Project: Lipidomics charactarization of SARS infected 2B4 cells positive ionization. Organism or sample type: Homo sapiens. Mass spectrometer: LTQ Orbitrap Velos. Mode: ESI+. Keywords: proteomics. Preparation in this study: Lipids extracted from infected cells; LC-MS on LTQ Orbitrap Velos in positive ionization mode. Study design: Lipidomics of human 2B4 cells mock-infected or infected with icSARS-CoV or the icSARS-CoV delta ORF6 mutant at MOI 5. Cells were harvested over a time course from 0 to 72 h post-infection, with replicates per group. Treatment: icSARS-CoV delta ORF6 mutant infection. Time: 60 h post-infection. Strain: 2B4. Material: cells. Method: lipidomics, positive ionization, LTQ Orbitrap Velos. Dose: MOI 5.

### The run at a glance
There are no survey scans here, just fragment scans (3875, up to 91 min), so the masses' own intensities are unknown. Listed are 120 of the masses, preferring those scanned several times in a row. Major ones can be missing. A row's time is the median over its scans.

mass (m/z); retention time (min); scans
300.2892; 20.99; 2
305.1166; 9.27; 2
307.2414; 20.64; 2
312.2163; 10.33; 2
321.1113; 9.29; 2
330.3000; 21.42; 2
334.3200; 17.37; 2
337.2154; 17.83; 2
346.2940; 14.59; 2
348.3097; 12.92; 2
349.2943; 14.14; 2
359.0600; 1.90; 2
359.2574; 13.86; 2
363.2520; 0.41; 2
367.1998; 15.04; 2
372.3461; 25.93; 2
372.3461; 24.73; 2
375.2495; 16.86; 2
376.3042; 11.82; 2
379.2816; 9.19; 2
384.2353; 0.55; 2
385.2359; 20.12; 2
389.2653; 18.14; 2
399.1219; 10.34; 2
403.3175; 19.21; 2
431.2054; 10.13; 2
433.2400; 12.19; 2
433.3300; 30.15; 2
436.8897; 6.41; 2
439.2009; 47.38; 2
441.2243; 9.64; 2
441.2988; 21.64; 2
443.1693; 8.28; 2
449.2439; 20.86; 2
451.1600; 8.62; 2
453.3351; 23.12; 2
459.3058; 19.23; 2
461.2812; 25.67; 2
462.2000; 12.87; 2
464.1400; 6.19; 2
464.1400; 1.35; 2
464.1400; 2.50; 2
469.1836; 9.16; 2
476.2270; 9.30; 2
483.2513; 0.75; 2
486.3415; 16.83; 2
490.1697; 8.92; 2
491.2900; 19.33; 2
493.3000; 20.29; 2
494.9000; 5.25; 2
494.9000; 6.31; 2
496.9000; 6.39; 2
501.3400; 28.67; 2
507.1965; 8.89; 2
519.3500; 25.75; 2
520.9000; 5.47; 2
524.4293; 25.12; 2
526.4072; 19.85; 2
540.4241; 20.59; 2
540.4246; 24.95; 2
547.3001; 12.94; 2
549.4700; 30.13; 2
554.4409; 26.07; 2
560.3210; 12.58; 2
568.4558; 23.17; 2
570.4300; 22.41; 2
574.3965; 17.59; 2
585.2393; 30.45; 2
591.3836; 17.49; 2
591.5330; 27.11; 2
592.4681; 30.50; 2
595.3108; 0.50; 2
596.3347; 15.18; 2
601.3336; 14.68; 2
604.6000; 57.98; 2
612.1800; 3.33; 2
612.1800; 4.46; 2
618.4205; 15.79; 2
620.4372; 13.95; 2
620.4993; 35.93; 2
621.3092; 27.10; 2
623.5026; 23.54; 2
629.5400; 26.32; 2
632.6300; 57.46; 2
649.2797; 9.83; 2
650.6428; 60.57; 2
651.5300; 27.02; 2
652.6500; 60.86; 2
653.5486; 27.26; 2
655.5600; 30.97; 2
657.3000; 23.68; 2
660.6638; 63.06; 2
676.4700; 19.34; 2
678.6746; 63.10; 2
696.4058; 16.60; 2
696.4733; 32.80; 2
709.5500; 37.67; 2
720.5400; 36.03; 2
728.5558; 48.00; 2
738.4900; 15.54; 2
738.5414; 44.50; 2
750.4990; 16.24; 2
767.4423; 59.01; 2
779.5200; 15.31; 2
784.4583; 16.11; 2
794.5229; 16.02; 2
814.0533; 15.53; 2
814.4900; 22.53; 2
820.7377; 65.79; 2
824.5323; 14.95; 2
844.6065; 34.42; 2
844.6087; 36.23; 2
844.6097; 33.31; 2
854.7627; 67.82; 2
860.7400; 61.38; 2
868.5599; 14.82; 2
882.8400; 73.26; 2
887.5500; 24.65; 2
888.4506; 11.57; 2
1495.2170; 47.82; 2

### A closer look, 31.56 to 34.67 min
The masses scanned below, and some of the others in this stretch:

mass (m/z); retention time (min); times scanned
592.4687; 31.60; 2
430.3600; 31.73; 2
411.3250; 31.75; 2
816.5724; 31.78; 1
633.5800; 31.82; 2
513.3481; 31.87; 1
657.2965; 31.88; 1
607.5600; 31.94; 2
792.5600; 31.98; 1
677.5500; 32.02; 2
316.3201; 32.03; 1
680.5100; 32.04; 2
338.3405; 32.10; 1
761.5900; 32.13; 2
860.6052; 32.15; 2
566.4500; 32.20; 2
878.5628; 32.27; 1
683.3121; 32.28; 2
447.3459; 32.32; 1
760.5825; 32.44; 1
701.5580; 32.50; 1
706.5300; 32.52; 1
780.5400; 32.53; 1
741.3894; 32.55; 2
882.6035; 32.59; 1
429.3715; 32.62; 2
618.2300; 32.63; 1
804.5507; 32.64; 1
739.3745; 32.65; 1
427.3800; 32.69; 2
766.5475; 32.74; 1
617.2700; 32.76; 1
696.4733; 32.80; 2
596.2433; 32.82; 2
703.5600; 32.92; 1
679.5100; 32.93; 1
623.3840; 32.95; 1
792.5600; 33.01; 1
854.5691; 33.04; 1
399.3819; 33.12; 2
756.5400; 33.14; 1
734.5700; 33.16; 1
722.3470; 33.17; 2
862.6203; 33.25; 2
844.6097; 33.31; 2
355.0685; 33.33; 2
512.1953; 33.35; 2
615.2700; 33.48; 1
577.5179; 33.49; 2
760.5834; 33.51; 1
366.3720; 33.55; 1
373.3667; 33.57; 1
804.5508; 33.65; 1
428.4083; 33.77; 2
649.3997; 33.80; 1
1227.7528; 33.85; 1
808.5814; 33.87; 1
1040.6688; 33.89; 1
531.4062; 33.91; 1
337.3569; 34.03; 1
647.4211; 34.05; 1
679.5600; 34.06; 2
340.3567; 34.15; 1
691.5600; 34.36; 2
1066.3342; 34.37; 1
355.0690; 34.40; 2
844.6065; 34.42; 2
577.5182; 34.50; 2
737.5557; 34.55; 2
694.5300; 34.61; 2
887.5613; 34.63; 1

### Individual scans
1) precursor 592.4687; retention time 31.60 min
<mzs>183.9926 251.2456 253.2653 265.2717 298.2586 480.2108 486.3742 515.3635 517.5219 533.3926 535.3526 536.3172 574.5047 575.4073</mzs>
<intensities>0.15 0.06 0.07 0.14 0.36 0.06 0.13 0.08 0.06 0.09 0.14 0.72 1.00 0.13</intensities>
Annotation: Composition C32H67NO6P+; not identified further. This scan alone may not settle the call.

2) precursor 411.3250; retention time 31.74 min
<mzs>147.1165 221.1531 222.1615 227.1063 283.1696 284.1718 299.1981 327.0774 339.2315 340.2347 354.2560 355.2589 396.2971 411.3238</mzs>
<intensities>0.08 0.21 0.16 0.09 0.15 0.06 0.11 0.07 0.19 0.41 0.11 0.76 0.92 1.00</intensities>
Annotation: Tentative composition C28H43O2+.

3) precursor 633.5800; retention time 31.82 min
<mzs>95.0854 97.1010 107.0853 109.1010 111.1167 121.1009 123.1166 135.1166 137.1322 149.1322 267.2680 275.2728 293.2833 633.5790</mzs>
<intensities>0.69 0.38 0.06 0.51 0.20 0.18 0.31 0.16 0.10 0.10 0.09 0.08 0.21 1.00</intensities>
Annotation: Tentative composition C41H77O4+. Confidence 0.81.
Assigned peaks: 95.0854 = C7H11+; 97.1010 = C7H13+; 107.0853 = C8H11+; 109.1010 = C8H13+; 111.1167 = C8H15+; 121.1009 = C9H13+; 123.1166 = C9H15+; 135.1166 = C10H15+; 137.1322 = C10H17+; 149.1322 = C11H17+; 267.2680 = C18H35O+; 275.2728 = C20H35+; 293.2833 = C20H37O+; 633.5790 = C41H77O4+ (precursor)

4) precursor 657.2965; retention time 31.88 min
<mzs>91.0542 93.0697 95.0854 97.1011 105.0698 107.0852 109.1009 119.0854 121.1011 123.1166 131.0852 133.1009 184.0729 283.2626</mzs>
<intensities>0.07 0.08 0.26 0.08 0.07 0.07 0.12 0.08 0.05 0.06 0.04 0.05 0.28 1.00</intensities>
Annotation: Candidate ion formulas, none certain: C28H49O17+, score 0.53. If right, neutral C28H48O17, [M+H]+. If C28H49O17+: fragments: 283.2626 C18H35O2+, 133.1009 C10H13+, 123.1166 C9H15+, 121.1011 C9H13+, 119.0854 C9H11+, 109.1009 C8H13+, 107.0852 C8H11+, 105.0698 C8H9+, 97.1011 C7H13+, 95.0854 C7H11+, 93.0697 C7H9+, 91.0542 C7H7+. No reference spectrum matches.

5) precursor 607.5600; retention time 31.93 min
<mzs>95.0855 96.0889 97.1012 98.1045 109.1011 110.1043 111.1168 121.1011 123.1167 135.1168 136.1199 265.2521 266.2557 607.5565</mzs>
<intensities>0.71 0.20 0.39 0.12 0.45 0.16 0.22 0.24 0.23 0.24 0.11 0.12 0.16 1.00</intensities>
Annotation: Small ions: 135.1168 C10H15+, 123.1167 C9H15+, 121.1011 C9H13+, 111.1168 C8H15+, 109.1011 C8H13+, 97.1012 C7H13+, 95.0855 C7H11+. No confident formula. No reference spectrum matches.

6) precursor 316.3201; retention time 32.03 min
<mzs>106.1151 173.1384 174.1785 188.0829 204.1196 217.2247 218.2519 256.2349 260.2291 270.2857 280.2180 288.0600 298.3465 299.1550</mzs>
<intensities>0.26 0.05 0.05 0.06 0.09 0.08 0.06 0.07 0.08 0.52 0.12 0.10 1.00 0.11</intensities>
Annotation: Tentative composition C19H42NO2+.

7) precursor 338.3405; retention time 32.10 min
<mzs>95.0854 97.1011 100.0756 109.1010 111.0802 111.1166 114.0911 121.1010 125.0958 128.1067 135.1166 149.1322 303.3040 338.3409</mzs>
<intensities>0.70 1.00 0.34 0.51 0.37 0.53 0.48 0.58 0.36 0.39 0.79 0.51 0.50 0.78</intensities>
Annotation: C22H44NO+; most likely C22H43NO as [M+H]+. No structure assigned. Confidence 0.98. Likely class: Fatty Acyls.
Assigned peaks: 95.0854 = C7H11+; 97.1011 = C7H13+; 100.0756 = C5H10NO+; 109.1010 = C8H13+; 111.0802 = C7H11O+; 111.1166 = C8H15+; 114.0911 = C6H12NO+; 121.1010 = C9H13+; 125.0958 = C8H13O+; 128.1067 = C7H14NO+; 135.1166 = C10H15+; 149.1322 = C11H17+; 303.3040 = C22H39+ (H2O + NH3 lost); 338.3409 = C22H44NO+ (precursor)

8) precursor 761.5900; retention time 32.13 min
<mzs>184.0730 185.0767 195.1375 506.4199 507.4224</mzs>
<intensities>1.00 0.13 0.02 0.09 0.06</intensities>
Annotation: A weak lead: PC 34:1, C42H82NO8P, [M+H]+. The selected precursor is its M+1 isotope peak. Confidence 0.57.

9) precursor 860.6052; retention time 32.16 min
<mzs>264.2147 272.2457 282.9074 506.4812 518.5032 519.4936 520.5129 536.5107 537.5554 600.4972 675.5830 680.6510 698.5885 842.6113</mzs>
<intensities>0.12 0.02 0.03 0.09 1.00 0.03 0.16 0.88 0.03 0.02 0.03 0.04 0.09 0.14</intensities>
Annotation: Composition C46H86NO13+; not identified further. This scan alone may not settle the call.

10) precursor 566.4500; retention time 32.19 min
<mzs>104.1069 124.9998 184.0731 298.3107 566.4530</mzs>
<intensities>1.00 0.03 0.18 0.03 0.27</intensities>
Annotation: A weak lead: LPC O-22:0, C30H64NO6P, [M+H]+. This scan alone may not settle the call. Confidence 0.66.
Assigned peaks: 104.1069 = C5H14NO+; 184.0731 = C5H15NO4P+; 566.4530 = C30H65NO6P+ (precursor)

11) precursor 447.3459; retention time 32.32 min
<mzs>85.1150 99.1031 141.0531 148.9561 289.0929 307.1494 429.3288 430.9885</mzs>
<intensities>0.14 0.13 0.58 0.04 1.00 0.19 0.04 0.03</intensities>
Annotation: Tentative composition C28H47O4+. This scan alone may not settle the call. Much of the strong signal is not assigned to this ion.

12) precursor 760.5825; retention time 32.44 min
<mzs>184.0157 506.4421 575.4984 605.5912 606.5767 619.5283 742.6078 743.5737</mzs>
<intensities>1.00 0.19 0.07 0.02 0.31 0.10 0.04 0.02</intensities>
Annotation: A weak lead: PC 34:1, C42H82NO8P, [M+H]+. Confidence 0.63.
Assigned peaks: 184.0157 = C7H7NO3P+; 619.5283 = C39H71O5+

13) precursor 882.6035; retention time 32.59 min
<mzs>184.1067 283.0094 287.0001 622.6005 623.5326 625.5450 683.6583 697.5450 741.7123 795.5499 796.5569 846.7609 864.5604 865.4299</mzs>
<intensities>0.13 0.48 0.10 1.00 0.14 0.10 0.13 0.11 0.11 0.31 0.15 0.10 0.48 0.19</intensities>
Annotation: Probably PI 36:1, C45H85O13P, as [M+NH4]+. This ion alone may not settle the call. Confidence 0.74.
Assigned peaks: 283.0094 = C11H7O9+; 622.6005 = C44H78O+•

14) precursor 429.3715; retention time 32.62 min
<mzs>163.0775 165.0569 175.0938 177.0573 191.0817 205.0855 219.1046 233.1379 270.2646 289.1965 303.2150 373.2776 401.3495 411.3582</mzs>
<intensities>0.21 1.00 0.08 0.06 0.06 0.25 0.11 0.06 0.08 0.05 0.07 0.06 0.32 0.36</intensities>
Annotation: Tentative composition C29H49O2+. This scan alone may not settle the call. Much of the strong signal is not assigned to this ion.

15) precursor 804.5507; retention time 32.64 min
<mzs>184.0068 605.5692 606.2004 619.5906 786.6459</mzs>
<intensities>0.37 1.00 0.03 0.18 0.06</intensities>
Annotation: Tentative composition C46H79NO8P+. This scan alone may not settle the call.

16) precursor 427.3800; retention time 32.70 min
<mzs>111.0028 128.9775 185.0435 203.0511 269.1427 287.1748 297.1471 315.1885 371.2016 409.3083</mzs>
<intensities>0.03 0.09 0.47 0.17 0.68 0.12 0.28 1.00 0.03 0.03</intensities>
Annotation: Composition C26H51O4+; not identified further. This scan alone may not settle the call. Much of the strong signal is not assigned to this ion.

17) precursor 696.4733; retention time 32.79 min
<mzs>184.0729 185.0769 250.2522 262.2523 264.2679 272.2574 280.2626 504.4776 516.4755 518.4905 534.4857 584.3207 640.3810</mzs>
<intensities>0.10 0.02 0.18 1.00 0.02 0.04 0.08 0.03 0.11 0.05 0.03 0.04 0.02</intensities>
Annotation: Candidate ion formulas, none certain: C42H67NO5P+, score 0.08. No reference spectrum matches.

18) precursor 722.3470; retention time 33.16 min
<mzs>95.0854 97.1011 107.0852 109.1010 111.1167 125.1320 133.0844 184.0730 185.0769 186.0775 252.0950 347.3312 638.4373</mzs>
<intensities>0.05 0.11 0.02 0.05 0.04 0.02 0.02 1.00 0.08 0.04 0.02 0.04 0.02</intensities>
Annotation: Small ions: 109.1010 C8H13+, 97.1011 C7H13+, 95.0854 C7H11+. No confident formula. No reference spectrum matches.

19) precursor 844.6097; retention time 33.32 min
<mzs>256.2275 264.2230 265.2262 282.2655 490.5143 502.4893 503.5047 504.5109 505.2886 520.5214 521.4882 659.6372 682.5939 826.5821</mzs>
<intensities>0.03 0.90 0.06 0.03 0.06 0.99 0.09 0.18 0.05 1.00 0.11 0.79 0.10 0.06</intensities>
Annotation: Composition C46H86NO12+; not identified further. This scan alone may not settle the call.

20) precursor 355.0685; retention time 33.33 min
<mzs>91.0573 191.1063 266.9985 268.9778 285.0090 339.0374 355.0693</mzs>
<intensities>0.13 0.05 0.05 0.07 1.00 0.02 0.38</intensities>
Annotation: Reads as siloxane background ion. Confidence 0.95.

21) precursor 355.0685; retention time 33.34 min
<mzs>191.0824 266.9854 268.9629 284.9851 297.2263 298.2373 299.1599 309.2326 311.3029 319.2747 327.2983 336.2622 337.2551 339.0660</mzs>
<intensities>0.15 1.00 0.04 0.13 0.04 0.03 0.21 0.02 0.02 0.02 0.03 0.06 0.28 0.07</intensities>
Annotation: Reads as siloxane background ion. This scan alone may not settle the call. Confidence 0.93.

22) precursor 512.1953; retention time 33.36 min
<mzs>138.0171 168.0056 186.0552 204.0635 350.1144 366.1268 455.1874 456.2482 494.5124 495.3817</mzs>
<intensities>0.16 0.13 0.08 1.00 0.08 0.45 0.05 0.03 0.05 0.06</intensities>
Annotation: Tentatively globo-H, CC(=O)NC1C(O)OC(CO)C(O)C1OC1OC(CO)C(O)C(O)C1OC1OC(C)C(O)C(O)C1O or a related isomer (C20H35NO15, [M+H-H2O]+). Confidence 0.52. Likely class: Organooxygen compounds. This scan alone may not settle the call.
Assigned peaks: 168.0056 = C7H4O5+•; 186.0552 = C11H8NO2+
Chance of each structure for C20H35NO15 [M+H-H2O]+: globo-H, CC(=O)NC1C(O)OC(CO)C(O)C1OC1OC(CO)C(O)C(O)C1OC1OC(C)C(O)C(O)C1O, p=0.28; Glycan Le-X Trisaccharide, CC(=O)NC1C(O)OC(CO)C(OC2OC(CO)C(O)C(O)C2O)C1OC1OC(C)C(O)C(O)C1O, p=0.07; Glycan Le-A Trisaccharide, CC(=O)NC1C(O)OC(CO)C(OC2OC(C)C(O)C(O)C2O)C1OC1OC(CO)C(O)C(O)C1O, p=0.05; something else, p=0.60

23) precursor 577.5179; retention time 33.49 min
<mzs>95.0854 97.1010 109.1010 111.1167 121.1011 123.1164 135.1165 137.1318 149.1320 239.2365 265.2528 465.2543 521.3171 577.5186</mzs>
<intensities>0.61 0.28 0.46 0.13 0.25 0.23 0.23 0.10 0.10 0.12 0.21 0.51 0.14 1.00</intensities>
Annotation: C37H69O4+; most likely C37H70O5 as [M+H-H2O]+. No structure assigned. Confidence 0.91. Likely class: Glycerolipids.
Assigned peaks: 95.0854 = C7H11+; 97.1010 = C7H13+; 109.1010 = C8H13+; 111.1167 = C8H15+; 121.1011 = C9H13+; 123.1164 = C9H15+; 135.1165 = C10H15+; 137.1318 = C10H17+; 149.1320 = C11H17+; 239.2365 = C16H31O+; 265.2528 = C18H33O+; 577.5186 = C37H69O4+ (precursor)

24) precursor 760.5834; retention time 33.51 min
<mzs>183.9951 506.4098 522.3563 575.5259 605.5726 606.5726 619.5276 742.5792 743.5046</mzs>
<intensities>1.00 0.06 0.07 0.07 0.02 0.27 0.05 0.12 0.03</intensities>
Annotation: C42H83NO8P+; most likely C42H82NO8P as [M+H]+. No structure assigned. Confidence 0.75. Likely class: Glycerophospholipids.
Assigned peaks: 522.3563 = C26H53NO7P+; 619.5276 = C39H71O5+

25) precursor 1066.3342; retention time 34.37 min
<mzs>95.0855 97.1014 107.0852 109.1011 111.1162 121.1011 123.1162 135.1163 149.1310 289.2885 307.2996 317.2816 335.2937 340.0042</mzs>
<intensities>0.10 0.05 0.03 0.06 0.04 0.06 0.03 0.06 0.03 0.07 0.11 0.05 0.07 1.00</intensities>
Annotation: Small ions: 135.1163 C10H15+, 121.1011 C9H13+, 109.1011 C8H13+, 97.1014 C7H13+, 95.0855 C7H11+. No confident formula. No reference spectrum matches.

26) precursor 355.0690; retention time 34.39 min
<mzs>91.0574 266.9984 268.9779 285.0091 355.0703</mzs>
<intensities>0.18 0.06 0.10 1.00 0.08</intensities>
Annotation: Reads as siloxane background ion. Confidence 0.95.

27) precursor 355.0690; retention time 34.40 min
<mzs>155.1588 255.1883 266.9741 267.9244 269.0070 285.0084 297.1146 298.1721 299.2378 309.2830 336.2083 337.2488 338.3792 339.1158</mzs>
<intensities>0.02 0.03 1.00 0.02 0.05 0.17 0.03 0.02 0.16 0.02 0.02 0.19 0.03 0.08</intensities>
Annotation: Reads as siloxane background ion. This scan alone may not settle the call. Confidence 0.93.

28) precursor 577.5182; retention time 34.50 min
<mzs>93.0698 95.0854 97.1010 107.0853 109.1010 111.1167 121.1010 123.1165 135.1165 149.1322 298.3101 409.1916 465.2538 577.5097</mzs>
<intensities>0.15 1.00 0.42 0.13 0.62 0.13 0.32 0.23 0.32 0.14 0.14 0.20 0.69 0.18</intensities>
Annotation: Tentative composition C37H69O4+.
Assigned peaks: 93.0698 = C7H9+; 95.0854 = C7H11+; 97.1010 = C7H13+; 107.0853 = C8H11+; 109.1010 = C8H13+; 111.1167 = C8H15+; 121.1010 = C9H13+; 123.1165 = C9H15+; 135.1165 = C10H15+; 149.1322 = C11H17+

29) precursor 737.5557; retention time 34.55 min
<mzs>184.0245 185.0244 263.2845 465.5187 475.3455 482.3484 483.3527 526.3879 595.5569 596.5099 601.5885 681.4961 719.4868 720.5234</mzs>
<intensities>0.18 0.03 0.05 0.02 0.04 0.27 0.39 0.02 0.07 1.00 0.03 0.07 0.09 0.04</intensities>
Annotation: Tentative composition C42H78N2O6P+. This scan alone may not settle the call.

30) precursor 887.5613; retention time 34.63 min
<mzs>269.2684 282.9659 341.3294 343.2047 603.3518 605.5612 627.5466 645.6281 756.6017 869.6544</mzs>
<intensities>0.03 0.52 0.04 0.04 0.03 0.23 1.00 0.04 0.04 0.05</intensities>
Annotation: C47H84O13P+; most likely C47H83O13P as [M+H]+. No structure assigned. This scan alone may not settle the call. Confidence 0.77.
Assigned peaks: 605.5612 = C36H78O4P+

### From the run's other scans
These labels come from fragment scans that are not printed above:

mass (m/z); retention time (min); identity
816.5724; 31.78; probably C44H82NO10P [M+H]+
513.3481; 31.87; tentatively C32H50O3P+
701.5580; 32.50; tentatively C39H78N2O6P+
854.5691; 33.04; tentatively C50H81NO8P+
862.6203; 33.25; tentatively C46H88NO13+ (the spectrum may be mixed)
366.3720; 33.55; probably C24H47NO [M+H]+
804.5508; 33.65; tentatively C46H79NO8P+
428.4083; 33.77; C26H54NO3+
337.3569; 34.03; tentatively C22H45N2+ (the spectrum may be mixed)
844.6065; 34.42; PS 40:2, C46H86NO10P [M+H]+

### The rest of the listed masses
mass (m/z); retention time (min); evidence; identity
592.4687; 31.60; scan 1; probably C32H67NO6P+
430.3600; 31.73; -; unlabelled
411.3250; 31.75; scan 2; tentatively C28H43O2+
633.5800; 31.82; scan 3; tentatively C41H77O4+
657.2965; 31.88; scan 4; unlabelled
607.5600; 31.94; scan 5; unlabelled
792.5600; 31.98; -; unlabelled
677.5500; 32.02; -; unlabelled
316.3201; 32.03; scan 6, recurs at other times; tentatively C19H42NO2+ (perhaps background, or a peak's tail)
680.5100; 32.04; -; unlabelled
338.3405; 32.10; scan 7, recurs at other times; probably C22H43NO [M+H]+ (perhaps background, or a peak's tail)
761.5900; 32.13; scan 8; perhaps an isotope peak of C42H83NO8P+
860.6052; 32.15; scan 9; probably C46H86NO13+
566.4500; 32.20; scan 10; tentatively LPC O-22:0, C30H64NO6P [M+H]+
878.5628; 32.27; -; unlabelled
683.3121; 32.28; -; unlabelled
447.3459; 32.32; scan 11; tentatively C28H47O4+ (the spectrum may be mixed)
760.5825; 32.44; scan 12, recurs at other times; tentatively PC 34:1, C42H82NO8P [M+H]+ (perhaps background, or a peak's tail)
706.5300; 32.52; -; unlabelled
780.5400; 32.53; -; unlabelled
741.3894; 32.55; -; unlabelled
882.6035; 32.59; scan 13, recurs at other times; likely PI 36:1, C45H85O13P [M+NH4]+ (perhaps background, or a peak's tail)
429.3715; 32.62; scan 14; tentatively C29H49O2+ (the spectrum may be mixed)
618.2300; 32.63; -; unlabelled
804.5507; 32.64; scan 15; tentatively C46H79NO8P+
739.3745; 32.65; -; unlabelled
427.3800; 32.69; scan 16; probably C26H51O4+ (the spectrum may be mixed)
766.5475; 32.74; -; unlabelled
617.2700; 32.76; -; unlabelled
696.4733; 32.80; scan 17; unlabelled
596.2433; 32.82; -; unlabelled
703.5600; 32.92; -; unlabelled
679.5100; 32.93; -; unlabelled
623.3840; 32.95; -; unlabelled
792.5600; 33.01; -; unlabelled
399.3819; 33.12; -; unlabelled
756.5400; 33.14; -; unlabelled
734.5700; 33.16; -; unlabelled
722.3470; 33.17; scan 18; unlabelled
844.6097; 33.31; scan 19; probably C46H86NO12+
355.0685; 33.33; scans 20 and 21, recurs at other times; probably a siloxane background ion (perhaps background, or a peak's tail)
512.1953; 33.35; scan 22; tentatively globo-H or an isomer, C20H35NO15 [M+H-H2O]+
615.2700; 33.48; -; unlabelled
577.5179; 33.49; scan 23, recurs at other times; probably C37H70O5 [M+H-H2O]+ (perhaps background, or a peak's tail)
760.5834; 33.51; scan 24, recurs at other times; probably C42H82NO8P [M+H]+ (perhaps background, or a peak's tail)
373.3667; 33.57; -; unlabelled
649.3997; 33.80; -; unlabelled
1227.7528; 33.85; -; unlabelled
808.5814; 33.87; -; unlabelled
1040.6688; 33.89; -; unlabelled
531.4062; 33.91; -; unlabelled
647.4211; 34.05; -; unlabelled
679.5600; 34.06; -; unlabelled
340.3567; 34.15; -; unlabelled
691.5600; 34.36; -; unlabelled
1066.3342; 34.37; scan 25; unlabelled
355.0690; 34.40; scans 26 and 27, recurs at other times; probably a siloxane background ion (perhaps background, or a peak's tail)
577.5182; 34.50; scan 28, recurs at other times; tentatively C37H69O4+ (perhaps background, or a peak's tail)
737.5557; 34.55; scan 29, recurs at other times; tentatively C42H78N2O6P+ (perhaps background, or a peak's tail)
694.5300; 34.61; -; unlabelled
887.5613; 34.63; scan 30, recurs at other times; probably C47H83O13P [M+H]+ (perhaps background, or a peak's tail)